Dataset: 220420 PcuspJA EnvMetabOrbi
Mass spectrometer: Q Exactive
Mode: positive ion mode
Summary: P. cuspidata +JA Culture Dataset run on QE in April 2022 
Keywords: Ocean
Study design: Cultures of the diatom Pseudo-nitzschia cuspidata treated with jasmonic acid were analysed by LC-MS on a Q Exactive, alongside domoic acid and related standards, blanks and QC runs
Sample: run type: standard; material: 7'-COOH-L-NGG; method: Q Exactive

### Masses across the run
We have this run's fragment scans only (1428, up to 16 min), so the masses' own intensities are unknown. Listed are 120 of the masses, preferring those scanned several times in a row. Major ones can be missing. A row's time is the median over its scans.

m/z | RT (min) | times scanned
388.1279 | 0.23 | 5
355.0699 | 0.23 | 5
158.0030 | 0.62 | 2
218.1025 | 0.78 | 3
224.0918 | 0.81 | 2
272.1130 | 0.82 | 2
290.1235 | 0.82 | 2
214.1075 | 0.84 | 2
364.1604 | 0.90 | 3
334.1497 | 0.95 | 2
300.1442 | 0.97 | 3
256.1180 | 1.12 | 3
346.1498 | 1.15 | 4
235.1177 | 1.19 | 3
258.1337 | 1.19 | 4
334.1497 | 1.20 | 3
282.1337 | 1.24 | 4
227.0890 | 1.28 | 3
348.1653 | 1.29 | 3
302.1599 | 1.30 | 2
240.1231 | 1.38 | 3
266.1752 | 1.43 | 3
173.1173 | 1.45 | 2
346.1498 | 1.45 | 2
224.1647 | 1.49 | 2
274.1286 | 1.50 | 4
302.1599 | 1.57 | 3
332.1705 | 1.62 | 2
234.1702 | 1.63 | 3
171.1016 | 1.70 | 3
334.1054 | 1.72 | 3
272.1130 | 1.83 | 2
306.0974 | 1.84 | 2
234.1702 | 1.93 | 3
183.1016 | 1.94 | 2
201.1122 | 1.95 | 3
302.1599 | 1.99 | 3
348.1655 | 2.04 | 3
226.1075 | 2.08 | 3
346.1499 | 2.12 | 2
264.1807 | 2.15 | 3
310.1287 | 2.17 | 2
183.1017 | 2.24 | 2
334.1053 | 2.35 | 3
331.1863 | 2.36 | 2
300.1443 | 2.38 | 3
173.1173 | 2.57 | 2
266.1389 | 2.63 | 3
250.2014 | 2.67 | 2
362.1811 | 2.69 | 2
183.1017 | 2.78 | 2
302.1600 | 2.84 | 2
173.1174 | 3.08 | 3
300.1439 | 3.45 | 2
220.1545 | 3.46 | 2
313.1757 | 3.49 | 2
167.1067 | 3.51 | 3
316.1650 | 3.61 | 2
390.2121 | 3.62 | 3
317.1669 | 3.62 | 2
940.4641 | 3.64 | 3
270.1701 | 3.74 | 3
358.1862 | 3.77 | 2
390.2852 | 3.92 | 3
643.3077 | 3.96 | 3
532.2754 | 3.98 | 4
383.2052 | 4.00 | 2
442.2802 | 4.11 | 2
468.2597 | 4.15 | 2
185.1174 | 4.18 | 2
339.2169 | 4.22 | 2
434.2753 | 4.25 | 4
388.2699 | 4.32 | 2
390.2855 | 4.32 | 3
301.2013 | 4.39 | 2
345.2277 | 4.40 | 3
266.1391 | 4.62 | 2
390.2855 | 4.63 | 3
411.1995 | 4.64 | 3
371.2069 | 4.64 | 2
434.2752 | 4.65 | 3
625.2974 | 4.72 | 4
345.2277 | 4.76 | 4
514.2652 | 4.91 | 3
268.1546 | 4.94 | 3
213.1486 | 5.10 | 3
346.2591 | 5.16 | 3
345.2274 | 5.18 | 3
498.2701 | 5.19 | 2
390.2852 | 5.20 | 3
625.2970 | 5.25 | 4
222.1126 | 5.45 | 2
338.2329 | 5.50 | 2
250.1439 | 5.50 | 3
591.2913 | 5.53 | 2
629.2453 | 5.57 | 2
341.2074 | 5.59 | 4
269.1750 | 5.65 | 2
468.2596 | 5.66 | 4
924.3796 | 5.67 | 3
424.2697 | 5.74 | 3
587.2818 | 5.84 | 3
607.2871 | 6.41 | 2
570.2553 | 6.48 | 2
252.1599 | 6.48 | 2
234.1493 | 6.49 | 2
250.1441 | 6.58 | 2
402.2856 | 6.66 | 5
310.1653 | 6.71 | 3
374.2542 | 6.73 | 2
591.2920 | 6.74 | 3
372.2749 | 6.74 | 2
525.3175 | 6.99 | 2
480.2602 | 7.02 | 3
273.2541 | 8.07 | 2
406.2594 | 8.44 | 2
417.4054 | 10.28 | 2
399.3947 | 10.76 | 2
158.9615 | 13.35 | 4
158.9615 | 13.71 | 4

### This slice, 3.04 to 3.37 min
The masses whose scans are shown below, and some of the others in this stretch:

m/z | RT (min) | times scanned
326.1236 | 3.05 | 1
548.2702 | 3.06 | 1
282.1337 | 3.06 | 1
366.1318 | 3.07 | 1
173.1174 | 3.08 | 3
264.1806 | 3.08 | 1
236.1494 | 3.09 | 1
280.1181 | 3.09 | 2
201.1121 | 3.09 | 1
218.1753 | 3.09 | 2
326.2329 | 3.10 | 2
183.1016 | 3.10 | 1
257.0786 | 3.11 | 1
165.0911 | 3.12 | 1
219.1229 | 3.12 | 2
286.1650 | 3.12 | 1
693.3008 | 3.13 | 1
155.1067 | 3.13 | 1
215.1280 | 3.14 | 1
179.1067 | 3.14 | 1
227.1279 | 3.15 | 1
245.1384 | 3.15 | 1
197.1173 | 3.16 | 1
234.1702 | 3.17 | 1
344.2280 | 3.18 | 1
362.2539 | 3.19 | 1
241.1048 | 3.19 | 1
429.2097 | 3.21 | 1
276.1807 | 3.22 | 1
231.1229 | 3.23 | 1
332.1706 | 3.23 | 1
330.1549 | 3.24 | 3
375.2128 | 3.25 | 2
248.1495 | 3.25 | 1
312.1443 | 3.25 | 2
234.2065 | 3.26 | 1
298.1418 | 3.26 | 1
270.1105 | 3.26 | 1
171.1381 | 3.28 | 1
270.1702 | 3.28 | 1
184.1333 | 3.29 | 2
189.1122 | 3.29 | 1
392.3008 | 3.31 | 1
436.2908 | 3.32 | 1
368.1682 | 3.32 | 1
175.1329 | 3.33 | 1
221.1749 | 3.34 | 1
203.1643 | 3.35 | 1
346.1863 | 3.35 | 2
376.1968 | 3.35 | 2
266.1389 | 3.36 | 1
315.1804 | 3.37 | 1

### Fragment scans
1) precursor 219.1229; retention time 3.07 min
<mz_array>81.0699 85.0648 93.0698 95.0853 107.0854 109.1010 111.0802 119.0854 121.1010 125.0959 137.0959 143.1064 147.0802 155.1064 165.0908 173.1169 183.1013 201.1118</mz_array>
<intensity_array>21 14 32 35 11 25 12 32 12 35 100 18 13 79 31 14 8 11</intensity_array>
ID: Ion C10H19O5+, likely [M+H]+ of C10H18O5; structure open.
Assigned peaks: 81.0699 C6H9+; 85.0648 C5H9O+; 93.0698 C7H9+; 95.0853 C7H11+; 107.0854 C8H11+; 109.1010 C8H13+; 111.0802 C7H11O+; 119.0854 C9H11+; 125.0959 C8H13O+ (C2H6O4 lost); 143.1064 C8H15O2+ (C2H4O3 lost); 147.0802 C10H11O+; 155.1064 C9H15O2+ (CH2O2 + H2O lost); 165.0908 C10H13O2+ (3 H2O lost); 173.1169 C9H17O3+ (CH2O2 lost); 183.1013 C10H15O3+ (2 H2O lost); 201.1118 C10H17O4+ (H2O lost)

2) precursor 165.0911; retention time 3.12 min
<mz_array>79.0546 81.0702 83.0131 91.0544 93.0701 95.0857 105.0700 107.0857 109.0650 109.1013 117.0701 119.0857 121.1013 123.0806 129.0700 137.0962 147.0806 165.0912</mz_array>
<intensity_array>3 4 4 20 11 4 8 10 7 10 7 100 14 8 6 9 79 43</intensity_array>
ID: Composition C10H13O2+; not identified further.
Assigned peaks: 81.0702 C6H9+ (C4H4O2 lost); 91.0544 C7H7+ (C3H6O2 lost); 93.0701 C7H9+ (C3H4O2 lost); 95.0857 C7H11+ (C3H2O2 lost); 105.0700 C8H9+ (C2H4O2 lost); 107.0857 C8H11+ (C2H2O2 lost); 109.0650 C7H9O+ (C3H4O lost); 109.1013 C8H13+ (C2O2 lost); 117.0701 C9H9+ (CH4O2 lost); 119.0857 C9H11+ (CH2O2 lost); 123.0806 C8H11O+ (C2H2O lost); 129.0700 C10H9+ (2 H2O lost); 147.0806 C10H11O+ (H2O lost); 165.0912 C10H13O2+ precursor

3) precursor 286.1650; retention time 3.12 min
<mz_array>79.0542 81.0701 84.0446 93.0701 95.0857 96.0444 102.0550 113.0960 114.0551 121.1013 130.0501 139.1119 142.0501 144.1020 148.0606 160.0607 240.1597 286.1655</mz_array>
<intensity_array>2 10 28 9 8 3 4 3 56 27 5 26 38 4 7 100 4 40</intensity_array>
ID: Ion C14H24NO5+, likely [M+H]+ of C14H23NO5; structure open.
Assigned peaks: 81.0701 C6H9+; 84.0446 C4H6NO+; 93.0701 C7H9+; 95.0857 C7H11+; 102.0550 C4H8NO2+; 114.0551 C5H8NO2+; 130.0501 C5H8NO3+; 139.1119 C9H15O+; 142.0501 C6H8NO3+; 144.1020 C7H14NO2+; 148.0606 C5H10NO4+; 160.0607 C6H10NO4+; 240.1597 C13H22NO3+ (CH2O2 lost); 286.1655 C14H24NO5+ precursor
Ranked candidates for C14H23NO5 [M+H]+: O=C(O)CCC(NCCC(=O)C1CCCCC1)C(=O)O (in silico): 0.10; not listed: 0.90

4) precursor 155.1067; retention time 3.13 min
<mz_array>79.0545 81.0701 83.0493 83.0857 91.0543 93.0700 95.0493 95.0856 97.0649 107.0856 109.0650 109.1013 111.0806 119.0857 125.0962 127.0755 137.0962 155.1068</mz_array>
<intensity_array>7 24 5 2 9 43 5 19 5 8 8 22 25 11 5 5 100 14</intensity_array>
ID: Composition C9H15O2+; not identified further.
Assigned peaks: 79.0545 C6H7+ (C3H8O2 lost); 81.0701 C6H9+ (C3H6O2 lost); 83.0493 C5H7O+ (C4H8O lost); 91.0543 C7H7+; 93.0700 C7H9+ (C2H6O2 lost); 95.0493 C6H7O+ (C3H8O lost); 95.0856 C7H11+ (C2H4O2 lost); 97.0649 C6H9O+ (C3H6O lost); 107.0856 C8H11+ (CH4O2 lost); 109.0650 C7H9O+ (C2H6O lost); 109.1013 C8H13+ (CH2O2 lost); 111.0806 C7H11O+ (C2H4O lost); 119.0857 C9H11+ (2 H2O lost); 125.0962 C8H13O+ (CH2O lost); 127.0755 C7H11O2+ (C2H4 lost); 155.1068 C9H15O2+ precursor

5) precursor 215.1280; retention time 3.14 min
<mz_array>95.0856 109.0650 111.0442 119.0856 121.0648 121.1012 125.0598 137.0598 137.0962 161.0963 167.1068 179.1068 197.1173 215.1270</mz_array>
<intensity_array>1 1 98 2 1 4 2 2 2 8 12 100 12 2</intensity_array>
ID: Composition C11H19O4+; not identified further.
Assigned peaks: 111.0442 C6H7O2+; 161.0963 C11H13O+ (3 H2O lost); 167.1068 C10H15O2+ (CH4O2 lost); 179.1068 C11H15O2+ (2 H2O lost); 197.1173 C11H17O3+ (H2O lost); 215.1270 C11H19O4+ precursor

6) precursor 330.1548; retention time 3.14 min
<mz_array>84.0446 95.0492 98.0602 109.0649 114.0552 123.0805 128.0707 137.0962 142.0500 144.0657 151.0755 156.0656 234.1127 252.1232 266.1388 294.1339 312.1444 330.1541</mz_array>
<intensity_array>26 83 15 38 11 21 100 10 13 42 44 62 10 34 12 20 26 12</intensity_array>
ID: Composition C15H24NO7+; not identified further.
Assigned peaks: 84.0446 C4H6NO+; 95.0492 C6H7O+; 98.0602 C5H8NO+; 109.0649 C7H9O+; 114.0552 C5H8NO2+; 123.0805 C8H11O+; 128.0707 C6H10NO2+; 142.0500 C6H8NO3+; 144.0657 C6H10NO3+; 151.0755 C9H11O2+; 156.0656 C7H10NO3+; 234.1127 C13H16NO3+; 252.1232 C13H18NO4+ (C2H6O3 lost); 266.1388 C14H20NO4+ (CH2O2 + H2O lost); 294.1339 C15H20NO5+ (2 H2O lost); 312.1444 C15H22NO6+ (H2O lost); 330.1541 C15H24NO7+ precursor

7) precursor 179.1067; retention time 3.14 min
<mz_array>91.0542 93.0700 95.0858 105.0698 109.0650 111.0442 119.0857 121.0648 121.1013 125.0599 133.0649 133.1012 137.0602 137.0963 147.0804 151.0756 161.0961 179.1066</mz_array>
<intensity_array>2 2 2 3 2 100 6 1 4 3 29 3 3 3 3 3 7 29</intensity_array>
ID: Composition C11H15O2+; not identified further.
Assigned peaks: 111.0442 C6H7O2+ (C5H8 lost); 119.0857 C9H11+ (C2H4O2 lost); 133.0649 C9H9O+ (C2H6O lost); 161.0961 C11H13O+ (H2O lost); 179.1066 C11H15O2+ precursor

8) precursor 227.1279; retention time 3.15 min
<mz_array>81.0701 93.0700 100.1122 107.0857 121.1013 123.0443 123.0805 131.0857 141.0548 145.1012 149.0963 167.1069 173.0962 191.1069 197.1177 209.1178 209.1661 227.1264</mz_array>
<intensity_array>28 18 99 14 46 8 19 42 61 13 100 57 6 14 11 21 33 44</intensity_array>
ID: Composition C12H19O4+; not identified further.
Assigned peaks: 81.0701 C6H9+; 93.0700 C7H9+; 107.0857 C8H11+; 123.0443 C7H7O2+; 123.0805 C8H11O+; 131.0857 C10H11+; 141.0548 C7H9O3+ (C5H10O lost); 145.1012 C11H13+; 149.0963 C10H13O+ (C2H6O3 lost); 167.1069 C10H15O2+ (C2H4O2 lost); 173.0962 C12H13O+ (3 H2O lost); 191.1069 C12H15O2+ (2 H2O lost); 197.1177 C11H17O3+ (CH2O lost); 209.1178 C12H17O3+ (H2O lost); 227.1264 C12H19O4+ precursor

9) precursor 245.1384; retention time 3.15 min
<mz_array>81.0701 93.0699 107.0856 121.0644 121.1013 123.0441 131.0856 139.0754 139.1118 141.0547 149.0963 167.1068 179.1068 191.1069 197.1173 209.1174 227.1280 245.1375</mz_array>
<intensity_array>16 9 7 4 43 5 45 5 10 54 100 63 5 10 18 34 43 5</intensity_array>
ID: Ion C12H21O5+, likely [M+H]+ of C12H20O5; structure open.
Assigned peaks: 81.0701 C6H9+; 93.0699 C7H9+; 107.0856 C8H11+; 121.0644 C8H9O+; 123.0441 C7H7O2+; 131.0856 C10H11+; 139.0754 C8H11O2+; 139.1118 C9H15O+; 141.0547 C7H9O3+; 149.0963 C10H13O+; 167.1068 C10H15O2+ (C2H6O3 lost); 179.1068 C11H15O2+; 191.1069 C12H15O2+ (3 H2O lost); 197.1173 C11H17O3+ (CH4O2 lost); 209.1174 C12H17O3+ (2 H2O lost); 227.1280 C12H19O4+ (H2O lost); 245.1375 C12H21O5+ precursor

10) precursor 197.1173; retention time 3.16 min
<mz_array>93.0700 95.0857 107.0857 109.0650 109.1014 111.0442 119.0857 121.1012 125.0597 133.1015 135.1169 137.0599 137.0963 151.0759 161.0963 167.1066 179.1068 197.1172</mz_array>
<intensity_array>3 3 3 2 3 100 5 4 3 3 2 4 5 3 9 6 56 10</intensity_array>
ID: Composition C11H17O3+; not identified further.
Assigned peaks: 111.0442 C6H7O2+ (C5H10O lost); 119.0857 C9H11+ (C2H6O3 lost); 161.0963 C11H13O+ (2 H2O lost); 167.1066 C10H15O2+ (CH2O lost); 179.1068 C11H15O2+ (H2O lost); 197.1172 C11H17O3+ precursor

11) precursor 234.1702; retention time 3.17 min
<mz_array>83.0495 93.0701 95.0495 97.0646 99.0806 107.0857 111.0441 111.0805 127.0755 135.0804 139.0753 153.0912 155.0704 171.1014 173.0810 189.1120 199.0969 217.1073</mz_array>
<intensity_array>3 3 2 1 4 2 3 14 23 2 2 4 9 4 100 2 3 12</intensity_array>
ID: Best ion formula, uncertain: C11H24NO4+. Another ion of the same compound would help confirm this. Some main peaks are unassigned, so the spectrum may be mixed.

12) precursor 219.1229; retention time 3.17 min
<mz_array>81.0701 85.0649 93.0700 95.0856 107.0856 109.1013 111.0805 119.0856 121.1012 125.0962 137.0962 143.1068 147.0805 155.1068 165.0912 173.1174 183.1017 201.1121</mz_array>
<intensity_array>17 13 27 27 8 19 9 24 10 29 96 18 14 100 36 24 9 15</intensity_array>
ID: Ion C10H19O5+, likely [M+H]+ of C10H18O5; structure open.
Assigned peaks: 81.0701 C6H9+; 85.0649 C5H9O+; 93.0700 C7H9+; 95.0856 C7H11+; 107.0856 C8H11+; 109.1013 C8H13+; 111.0805 C7H11O+; 119.0856 C9H11+; 125.0962 C8H13O+ (C2H6O4 lost); 143.1068 C8H15O2+ (C2H4O3 lost); 147.0805 C10H11O+; 155.1068 C9H15O2+ (CH2O2 + H2O lost); 165.0912 C10H13O2+ (3 H2O lost); 173.1174 C9H17O3+ (CH2O2 lost); 183.1017 C10H15O3+ (2 H2O lost); 201.1121 C10H17O4+ (H2O lost)

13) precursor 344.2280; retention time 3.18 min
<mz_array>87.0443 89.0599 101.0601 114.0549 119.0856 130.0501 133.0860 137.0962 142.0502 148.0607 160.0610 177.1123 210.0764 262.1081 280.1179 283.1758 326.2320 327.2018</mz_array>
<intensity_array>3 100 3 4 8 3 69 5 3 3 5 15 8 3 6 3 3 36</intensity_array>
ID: Best structure, with high confidence: heptaethylene glycol, OCCOCCOCCOCCOCCOCCOCCO (C14H30O8, [M+NH4]+). Class: Organooxygen compounds.
Assigned peaks: 89.0599 C4H9O2+; 119.0856 C9H11+; 133.0860 C6H13O3+; 160.0610 C6H10NO4+; 177.1123 C8H17O4+; 327.2018 C14H31O8+ (NH3 lost)
Ranked candidates for C14H30O8 [M+NH4]+: heptaethylene glycol, OCCOCCOCCOCCOCCOCCOCCO: 0.92; not listed: 0.08

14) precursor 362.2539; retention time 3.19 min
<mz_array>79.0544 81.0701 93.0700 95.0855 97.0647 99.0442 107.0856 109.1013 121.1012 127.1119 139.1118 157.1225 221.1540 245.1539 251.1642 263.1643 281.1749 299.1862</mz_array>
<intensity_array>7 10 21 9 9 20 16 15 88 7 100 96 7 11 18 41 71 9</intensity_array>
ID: Best ion formula, uncertain: C18H36NO6+.
Assigned peaks: 79.0544 C6H7+; 81.0701 C6H9+; 93.0700 C7H9+; 95.0855 C7H11+; 97.0647 C6H9O+; 99.0442 C5H7O2+; 107.0856 C8H11+; 109.1013 C8H13+; 127.1119 C8H15O+; 139.1118 C9H15O+; 157.1225 C9H17O2+; 245.1539 C16H21O2+; 251.1642 C15H23O3+; 263.1643 C16H23O3+; 281.1749 C16H25O4+; 299.1862 C16H27O5+

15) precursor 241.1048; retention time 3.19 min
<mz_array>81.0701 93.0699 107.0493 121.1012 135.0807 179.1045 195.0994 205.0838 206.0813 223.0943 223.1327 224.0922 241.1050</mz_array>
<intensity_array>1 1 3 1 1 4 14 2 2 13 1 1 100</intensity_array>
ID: Ion C10H18NaO5+, likely [M+Na]+ of C10H18O5; structure open.
Assigned peaks: 93.0699 C7H9+; 107.0493 C7H7O+; 179.1045 C9H16NaO2+ (CH2O3 lost); 195.0994 C9H16NaO3+ (CH2O2 lost); 223.0943 C10H16NaO4+ (H2O lost); 241.1050 C10H18NaO5+ precursor

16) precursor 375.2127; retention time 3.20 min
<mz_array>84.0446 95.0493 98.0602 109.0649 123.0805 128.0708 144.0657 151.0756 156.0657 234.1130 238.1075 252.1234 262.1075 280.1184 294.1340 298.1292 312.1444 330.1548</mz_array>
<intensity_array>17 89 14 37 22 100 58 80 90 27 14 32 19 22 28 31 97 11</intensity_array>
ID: Ion C17H31N2O7+, likely [M+NH4]+ of C17H27NO7; structure open.
Assigned peaks: 84.0446 C4H6NO+; 95.0493 C6H7O+; 98.0602 C5H8NO+; 109.0649 C7H9O+; 123.0805 C8H11O+; 128.0708 C6H10NO2+; 144.0657 C6H10NO3+; 151.0756 C9H11O2+; 156.0657 C7H10NO3+; 262.1075 C14H16NO4+; 280.1184 C14H18NO5+; 294.1340 C15H20NO5+; 298.1292 C14H20NO6+; 312.1444 C15H22NO6+; 330.1548 C15H24NO7+ (C2H7N lost)

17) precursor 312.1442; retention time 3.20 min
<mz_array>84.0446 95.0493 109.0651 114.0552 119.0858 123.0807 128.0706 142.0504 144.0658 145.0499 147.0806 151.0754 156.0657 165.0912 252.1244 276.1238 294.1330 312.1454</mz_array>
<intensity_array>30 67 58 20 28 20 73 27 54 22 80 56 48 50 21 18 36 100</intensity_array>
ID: Composition C15H22NO6+; not identified further.
Assigned peaks: 84.0446 C4H6NO+; 95.0493 C6H7O+; 109.0651 C7H9O+; 114.0552 C5H8NO2+; 119.0858 C9H11+; 123.0807 C8H11O+; 128.0706 C6H10NO2+; 142.0504 C6H8NO3+; 144.0658 C6H10NO3+; 145.0499 C6H9O4+; 147.0806 C10H11O+; 151.0754 C9H11O2+; 156.0657 C7H10NO3+; 165.0912 C10H13O2+; 276.1238 C15H18NO4+ (2 H2O lost); 294.1330 C15H20NO5+ (H2O lost); 312.1454 C15H22NO6+ precursor

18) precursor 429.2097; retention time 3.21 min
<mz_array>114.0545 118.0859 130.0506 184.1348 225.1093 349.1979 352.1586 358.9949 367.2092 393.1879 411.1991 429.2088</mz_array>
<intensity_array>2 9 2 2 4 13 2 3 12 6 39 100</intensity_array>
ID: Mass differences fit H2O to 411.1991, 2 H2O to 393.1879. Formula: undetermined. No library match.

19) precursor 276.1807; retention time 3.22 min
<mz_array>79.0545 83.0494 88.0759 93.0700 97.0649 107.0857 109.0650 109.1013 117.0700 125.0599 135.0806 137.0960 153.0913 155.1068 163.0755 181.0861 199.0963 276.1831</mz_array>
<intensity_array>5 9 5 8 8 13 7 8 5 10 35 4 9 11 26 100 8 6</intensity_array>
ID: Ion C13H26NO5+, likely [M+NH4]+ of C13H22O5; structure open.
Assigned peaks: 79.0545 C6H7+; 83.0494 C5H7O+; 93.0700 C7H9+; 97.0649 C6H9O+; 107.0857 C8H11+; 109.0650 C7H9O+; 109.1013 C8H13+; 117.0700 C9H9+; 125.0599 C7H9O2+; 135.0806 C9H11O+; 155.1068 C9H15O2+; 163.0755 C10H11O2+; 181.0861 C10H13O3+; 199.0963 C10H15O4+; 276.1831 C13H26NO5+ precursor

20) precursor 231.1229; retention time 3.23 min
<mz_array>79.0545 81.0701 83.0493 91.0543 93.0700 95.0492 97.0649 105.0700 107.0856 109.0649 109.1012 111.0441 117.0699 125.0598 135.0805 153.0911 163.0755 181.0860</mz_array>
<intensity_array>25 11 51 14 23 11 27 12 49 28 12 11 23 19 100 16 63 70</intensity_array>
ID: Ion C11H19O5+, likely [M+H]+ of C11H18O5; structure open.
Assigned peaks: 79.0545 C6H7+; 81.0701 C6H9+; 83.0493 C5H7O+; 91.0543 C7H7+; 93.0700 C7H9+; 95.0492 C6H7O+; 97.0649 C6H9O+; 105.0700 C8H9+; 107.0856 C8H11+; 109.0649 C7H9O+; 109.1012 C8H13+; 111.0441 C6H7O2+; 117.0699 C9H9+; 125.0598 C7H9O2+; 135.0805 C9H11O+; 153.0911 C9H13O2+ (C2H6O3 lost); 163.0755 C10H11O2+; 181.0860 C10H13O3+
Ranked candidates for C11H18O5 [M+H]+: COC1OC(=O)C(C)C2C(O)CC(CO)C12: 0.30; not listed: 0.70

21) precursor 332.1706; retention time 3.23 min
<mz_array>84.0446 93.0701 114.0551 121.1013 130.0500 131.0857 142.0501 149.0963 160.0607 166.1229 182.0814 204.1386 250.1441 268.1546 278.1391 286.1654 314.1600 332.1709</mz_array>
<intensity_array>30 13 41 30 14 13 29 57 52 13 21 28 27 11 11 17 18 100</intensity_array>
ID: Ion C15H26NO7+, likely [M+H]+ of C15H25NO7; structure open. Class: Carboxylic acids and derivatives.
Assigned peaks: 84.0446 C4H6NO+; 93.0701 C7H9+; 114.0551 C5H8NO2+; 130.0500 C5H8NO3+; 131.0857 C10H11+; 142.0501 C6H8NO3+; 149.0963 C10H13O+; 160.0607 C6H10NO4+; 166.1229 C10H16NO+; 182.0814 C9H12NO3+; 204.1386 C13H18NO+; 250.1441 C14H20NO3+; 268.1546 C14H22NO4+ (CH2O2 + H2O lost); 278.1391 C15H20NO4+ (3 H2O lost); 286.1654 C14H24NO5+ (CH2O2 lost); 314.1600 C15H24NO6+ (H2O lost); 332.1709 C15H26NO7+ precursor

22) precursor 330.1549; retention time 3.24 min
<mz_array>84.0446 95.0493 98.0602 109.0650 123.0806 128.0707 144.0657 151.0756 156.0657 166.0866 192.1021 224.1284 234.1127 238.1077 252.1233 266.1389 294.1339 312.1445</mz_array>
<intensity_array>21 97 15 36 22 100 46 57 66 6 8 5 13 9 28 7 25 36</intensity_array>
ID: Composition C15H24NO7+; not identified further.
Assigned peaks: 84.0446 C4H6NO+; 95.0493 C6H7O+; 98.0602 C5H8NO+; 109.0650 C7H9O+; 123.0806 C8H11O+; 128.0707 C6H10NO2+; 144.0657 C6H10NO3+; 151.0756 C9H11O2+; 156.0657 C7H10NO3+; 166.0866 C9H12NO2+; 192.1021 C11H14NO2+; 224.1284 C12H18NO3+; 234.1127 C13H16NO3+; 238.1077 C12H16NO4+ (C3H8O3 lost); 252.1233 C13H18NO4+ (C2H6O3 lost); 266.1389 C14H20NO4+ (CH2O2 + H2O lost); 294.1339 C15H20NO5+ (2 H2O lost); 312.1445 C15H22NO6+ (H2O lost)

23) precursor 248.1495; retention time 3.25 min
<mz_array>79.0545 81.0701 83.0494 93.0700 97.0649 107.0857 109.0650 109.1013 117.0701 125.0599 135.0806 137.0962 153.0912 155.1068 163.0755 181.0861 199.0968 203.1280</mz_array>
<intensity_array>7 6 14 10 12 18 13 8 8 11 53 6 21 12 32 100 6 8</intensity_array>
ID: Comes out with scan 20, and the two masses fit one molecule, C11H18O5, as [M+H]+ there and [M+NH4]+ here. The ion is then C11H22NO5+.
Assigned peaks: 79.0545 C6H7+; 81.0701 C6H9+; 83.0494 C5H7O+; 93.0700 C7H9+; 97.0649 C6H9O+; 107.0857 C8H11+; 109.0650 C7H9O+; 109.1013 C8H13+; 117.0701 C9H9+; 125.0599 C7H9O2+; 135.0806 C9H11O+; 153.0912 C9H13O2+; 155.1068 C9H15O2+ (C2H7NO3 lost); 163.0755 C10H11O2+; 181.0861 C10H13O3+; 199.0968 C10H15O4+; 203.1280 C10H19O4+ (CH3NO lost)

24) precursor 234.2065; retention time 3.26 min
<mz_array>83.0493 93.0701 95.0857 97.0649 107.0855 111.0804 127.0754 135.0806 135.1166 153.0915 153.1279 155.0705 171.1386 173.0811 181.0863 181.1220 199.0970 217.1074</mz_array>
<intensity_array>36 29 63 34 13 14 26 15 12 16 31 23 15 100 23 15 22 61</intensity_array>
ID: Formula: undetermined. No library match.

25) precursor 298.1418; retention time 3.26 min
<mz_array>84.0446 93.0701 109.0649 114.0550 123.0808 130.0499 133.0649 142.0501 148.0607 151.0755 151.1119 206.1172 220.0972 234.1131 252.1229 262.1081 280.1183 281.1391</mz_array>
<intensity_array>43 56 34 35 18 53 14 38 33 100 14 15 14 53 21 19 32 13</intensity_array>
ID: Best ion formula, uncertain: C13H25KNO4+. Another ion of the same compound would help confirm this.
Assigned peaks: 84.0446 C4H6NO+; 93.0701 C7H9+; 109.0649 C7H9O+; 114.0550 C5H8NO2+; 123.0808 C8H11O+; 130.0499 C5H8NO3+; 133.0649 C9H9O+; 142.0501 C6H8NO3+; 148.0607 C5H10NO4+; 151.0755 C9H11O2+; 151.1119 C10H15O+

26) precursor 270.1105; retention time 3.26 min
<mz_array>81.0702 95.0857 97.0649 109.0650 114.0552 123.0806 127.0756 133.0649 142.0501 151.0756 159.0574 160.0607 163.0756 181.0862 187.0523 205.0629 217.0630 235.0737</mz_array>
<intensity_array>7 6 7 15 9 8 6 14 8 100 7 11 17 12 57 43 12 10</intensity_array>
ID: Mass differences fit H2O + NH3 to 235.0737. Candidate ion formulas, none certain: C9H21NO6P+, score 0.63; C11H21KNO4+, score 0.08. If right, neutral C9H20NO6P, [M+H]+. Assuming C9H21NO6P+: assigned product ions: 235.0737 C9H16O5P+, 217.0630 C9H14O4P+, 205.0629 C8H14O4P+, 187.0523 C8H12O3P+, 142.0501 C6H8NO3+, 133.0649 C9H9O+, 127.0756 C7H11O2+, 123.0806 C8H11O+, 114.0552 C5H8NO2+, 109.0650 C7H9O+, 97.0649 C6H9O+, 95.0857 C7H11+, 81.0702 C6H9+. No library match.

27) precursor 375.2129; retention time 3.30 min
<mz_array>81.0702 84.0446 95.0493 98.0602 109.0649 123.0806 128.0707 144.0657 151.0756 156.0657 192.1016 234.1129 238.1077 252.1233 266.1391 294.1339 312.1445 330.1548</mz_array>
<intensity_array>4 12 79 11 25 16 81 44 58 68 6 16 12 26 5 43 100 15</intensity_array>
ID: Ion C17H31N2O7+, likely [M+NH4]+ of C17H27NO7; structure open.
Assigned peaks: 81.0702 C6H9+; 84.0446 C4H6NO+; 95.0493 C6H7O+; 98.0602 C5H8NO+; 109.0649 C7H9O+; 123.0806 C8H11O+; 128.0707 C6H10NO2+; 144.0657 C6H10NO3+; 151.0756 C9H11O2+; 156.0657 C7H10NO3+; 192.1016 C11H14NO2+; 266.1391 C14H20NO4+; 294.1339 C15H20NO5+; 312.1445 C15H22NO6+; 330.1548 C15H24NO7+ (C2H7N lost)

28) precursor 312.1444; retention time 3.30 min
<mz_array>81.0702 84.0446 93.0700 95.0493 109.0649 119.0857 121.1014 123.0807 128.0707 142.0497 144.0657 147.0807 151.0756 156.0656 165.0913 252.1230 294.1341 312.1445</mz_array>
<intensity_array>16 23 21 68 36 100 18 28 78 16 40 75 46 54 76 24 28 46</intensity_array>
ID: Composition C15H22NO6+; not identified further. Class: Carboxylic acids and derivatives.
Assigned peaks: 81.0702 C6H9+; 84.0446 C4H6NO+; 93.0700 C7H9+; 95.0493 C6H7O+; 109.0649 C7H9O+; 119.0857 C9H11+; 123.0807 C8H11O+; 128.0707 C6H10NO2+; 142.0497 C6H8NO3+; 144.0657 C6H10NO3+; 147.0807 C10H11O+; 151.0756 C9H11O2+; 156.0656 C7H10NO3+; 165.0913 C10H13O2+; 252.1230 C13H18NO4+ (C2H4O2 lost); 294.1341 C15H20NO5+ (H2O lost); 312.1445 C15H22NO6+ precursor

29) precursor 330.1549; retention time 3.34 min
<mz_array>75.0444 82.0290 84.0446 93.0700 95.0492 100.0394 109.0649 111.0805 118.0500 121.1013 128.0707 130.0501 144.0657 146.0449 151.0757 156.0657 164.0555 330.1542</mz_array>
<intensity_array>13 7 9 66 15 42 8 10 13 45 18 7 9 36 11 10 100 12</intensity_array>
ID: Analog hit: a known compound | CC(=CCNC(CCC(=O)O)C(=O)O)CCC=C(C)C(=O)O | [M+H]+ | delta +15.9949 | +O. Ion C15H24NO7+, neutral C15H23NO7. Likely change: an extra oxygen (hydroxylated or oxidized form). The formula is firmer than the structure.
Assigned peaks: 75.0444 C3H7O2+; 84.0446 C4H6NO+; 93.0700 C7H9+; 95.0492 C6H7O+; 100.0394 C4H6NO2+; 109.0649 C7H9O+; 111.0805 C7H11O+; 118.0500 C4H8NO3+; 130.0501 C5H8NO3+; 146.0449 C5H8NO4+; 164.0555 C5H10NO5+; 330.1542 C15H24NO7+ precursor

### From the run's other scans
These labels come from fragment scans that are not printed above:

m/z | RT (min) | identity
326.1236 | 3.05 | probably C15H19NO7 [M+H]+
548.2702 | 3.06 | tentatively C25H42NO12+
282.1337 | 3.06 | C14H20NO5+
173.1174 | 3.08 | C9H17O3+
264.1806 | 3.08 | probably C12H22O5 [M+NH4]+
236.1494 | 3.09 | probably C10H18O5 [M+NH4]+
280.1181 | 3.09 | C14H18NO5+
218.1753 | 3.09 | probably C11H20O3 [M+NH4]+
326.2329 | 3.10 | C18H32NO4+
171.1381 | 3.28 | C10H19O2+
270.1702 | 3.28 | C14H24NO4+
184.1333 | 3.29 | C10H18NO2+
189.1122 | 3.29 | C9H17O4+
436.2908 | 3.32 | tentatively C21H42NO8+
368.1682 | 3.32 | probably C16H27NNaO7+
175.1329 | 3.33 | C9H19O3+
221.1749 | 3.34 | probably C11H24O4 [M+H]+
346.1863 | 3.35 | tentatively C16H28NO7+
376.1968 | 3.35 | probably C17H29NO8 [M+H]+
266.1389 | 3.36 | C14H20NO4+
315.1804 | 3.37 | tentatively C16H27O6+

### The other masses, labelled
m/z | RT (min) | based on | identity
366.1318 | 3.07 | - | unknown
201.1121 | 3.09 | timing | probably [M+H-H2O]+ of the molecule that gives 236.1494 (C10H18O5)
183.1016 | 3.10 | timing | probably [M+H-2H2O]+ of the molecule that gives 236.1494 (C10H18O5)
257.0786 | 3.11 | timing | probably [M+K]+ of the molecule that gives 236.1494 (C10H18O5)
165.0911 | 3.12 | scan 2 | C10H13O2+
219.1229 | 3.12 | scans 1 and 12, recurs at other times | probably C10H18O5 [M+H]+ (perhaps background, or a peak's tail)
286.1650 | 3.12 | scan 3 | probably C14H23NO5 [M+H]+
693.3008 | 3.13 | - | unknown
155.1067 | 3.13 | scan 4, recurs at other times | C9H15O2+ (perhaps background, or a peak's tail)
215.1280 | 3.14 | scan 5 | C11H19O4+
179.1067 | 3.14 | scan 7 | C11H15O2+
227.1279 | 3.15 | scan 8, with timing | probably [M+H-H2O]+ of the molecule that gives 245.1384 (C12H20O5)
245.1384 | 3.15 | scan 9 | probably C12H20O5 [M+H]+
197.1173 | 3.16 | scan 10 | C11H17O3+
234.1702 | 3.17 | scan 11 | tentatively C11H24NO4+ (the spectrum may be mixed)
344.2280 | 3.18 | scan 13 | heptaethylene glycol, C14H30O8 [M+NH4]+, usually a lab contaminant
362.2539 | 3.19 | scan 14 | tentatively C18H36NO6+
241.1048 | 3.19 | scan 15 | probably C10H18O5 [M+Na]+
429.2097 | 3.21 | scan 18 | unknown
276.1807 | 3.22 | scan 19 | probably C13H22O5 [M+NH4]+
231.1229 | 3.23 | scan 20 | probably C11H18O5 [M+H]+
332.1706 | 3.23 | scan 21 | probably C15H25NO7 [M+H]+
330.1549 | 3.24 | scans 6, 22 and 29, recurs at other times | probably C15H23NO7 [M+H]+ (perhaps background, or a peak's tail)
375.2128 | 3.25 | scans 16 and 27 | probably C17H27NO7 [M+NH4]+
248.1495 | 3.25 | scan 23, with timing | probably [M+NH4]+ of the molecule that gives 231.1229 (C11H18O5)
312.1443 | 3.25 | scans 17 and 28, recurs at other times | C15H22NO6+ (perhaps background, or a peak's tail)
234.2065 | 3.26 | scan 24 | unknown
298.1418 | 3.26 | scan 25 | tentatively C13H25KNO4+
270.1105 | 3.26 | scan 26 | unknown
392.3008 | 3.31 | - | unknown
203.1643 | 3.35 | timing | probably [M+H-H2O]+ of the molecule that gives 221.1749 (C11H24O4)

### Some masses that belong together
- At 3.09 min, 4 masses probably come from one molecule, C10H18O5: 236.1494 [M+NH4]+, 257.0786 [M+K]+, 201.1121 [M+H-H2O]+ and 183.1016 [M+H-2H2O]+.
- At 3.15 min, 2 masses probably come from one molecule, C12H20O5: 245.1384 [M+H]+ and 227.1279 [M+H-H2O]+.
- At 3.23 min, 2 masses probably come from one molecule, C11H18O5: 231.1229 [M+H]+ and 248.1495 [M+NH4]+.
- At 3.34 min, 2 masses probably come from one molecule, C11H24O4: 221.1749 [M+H]+ and 203.1643 [M+H-H2O]+.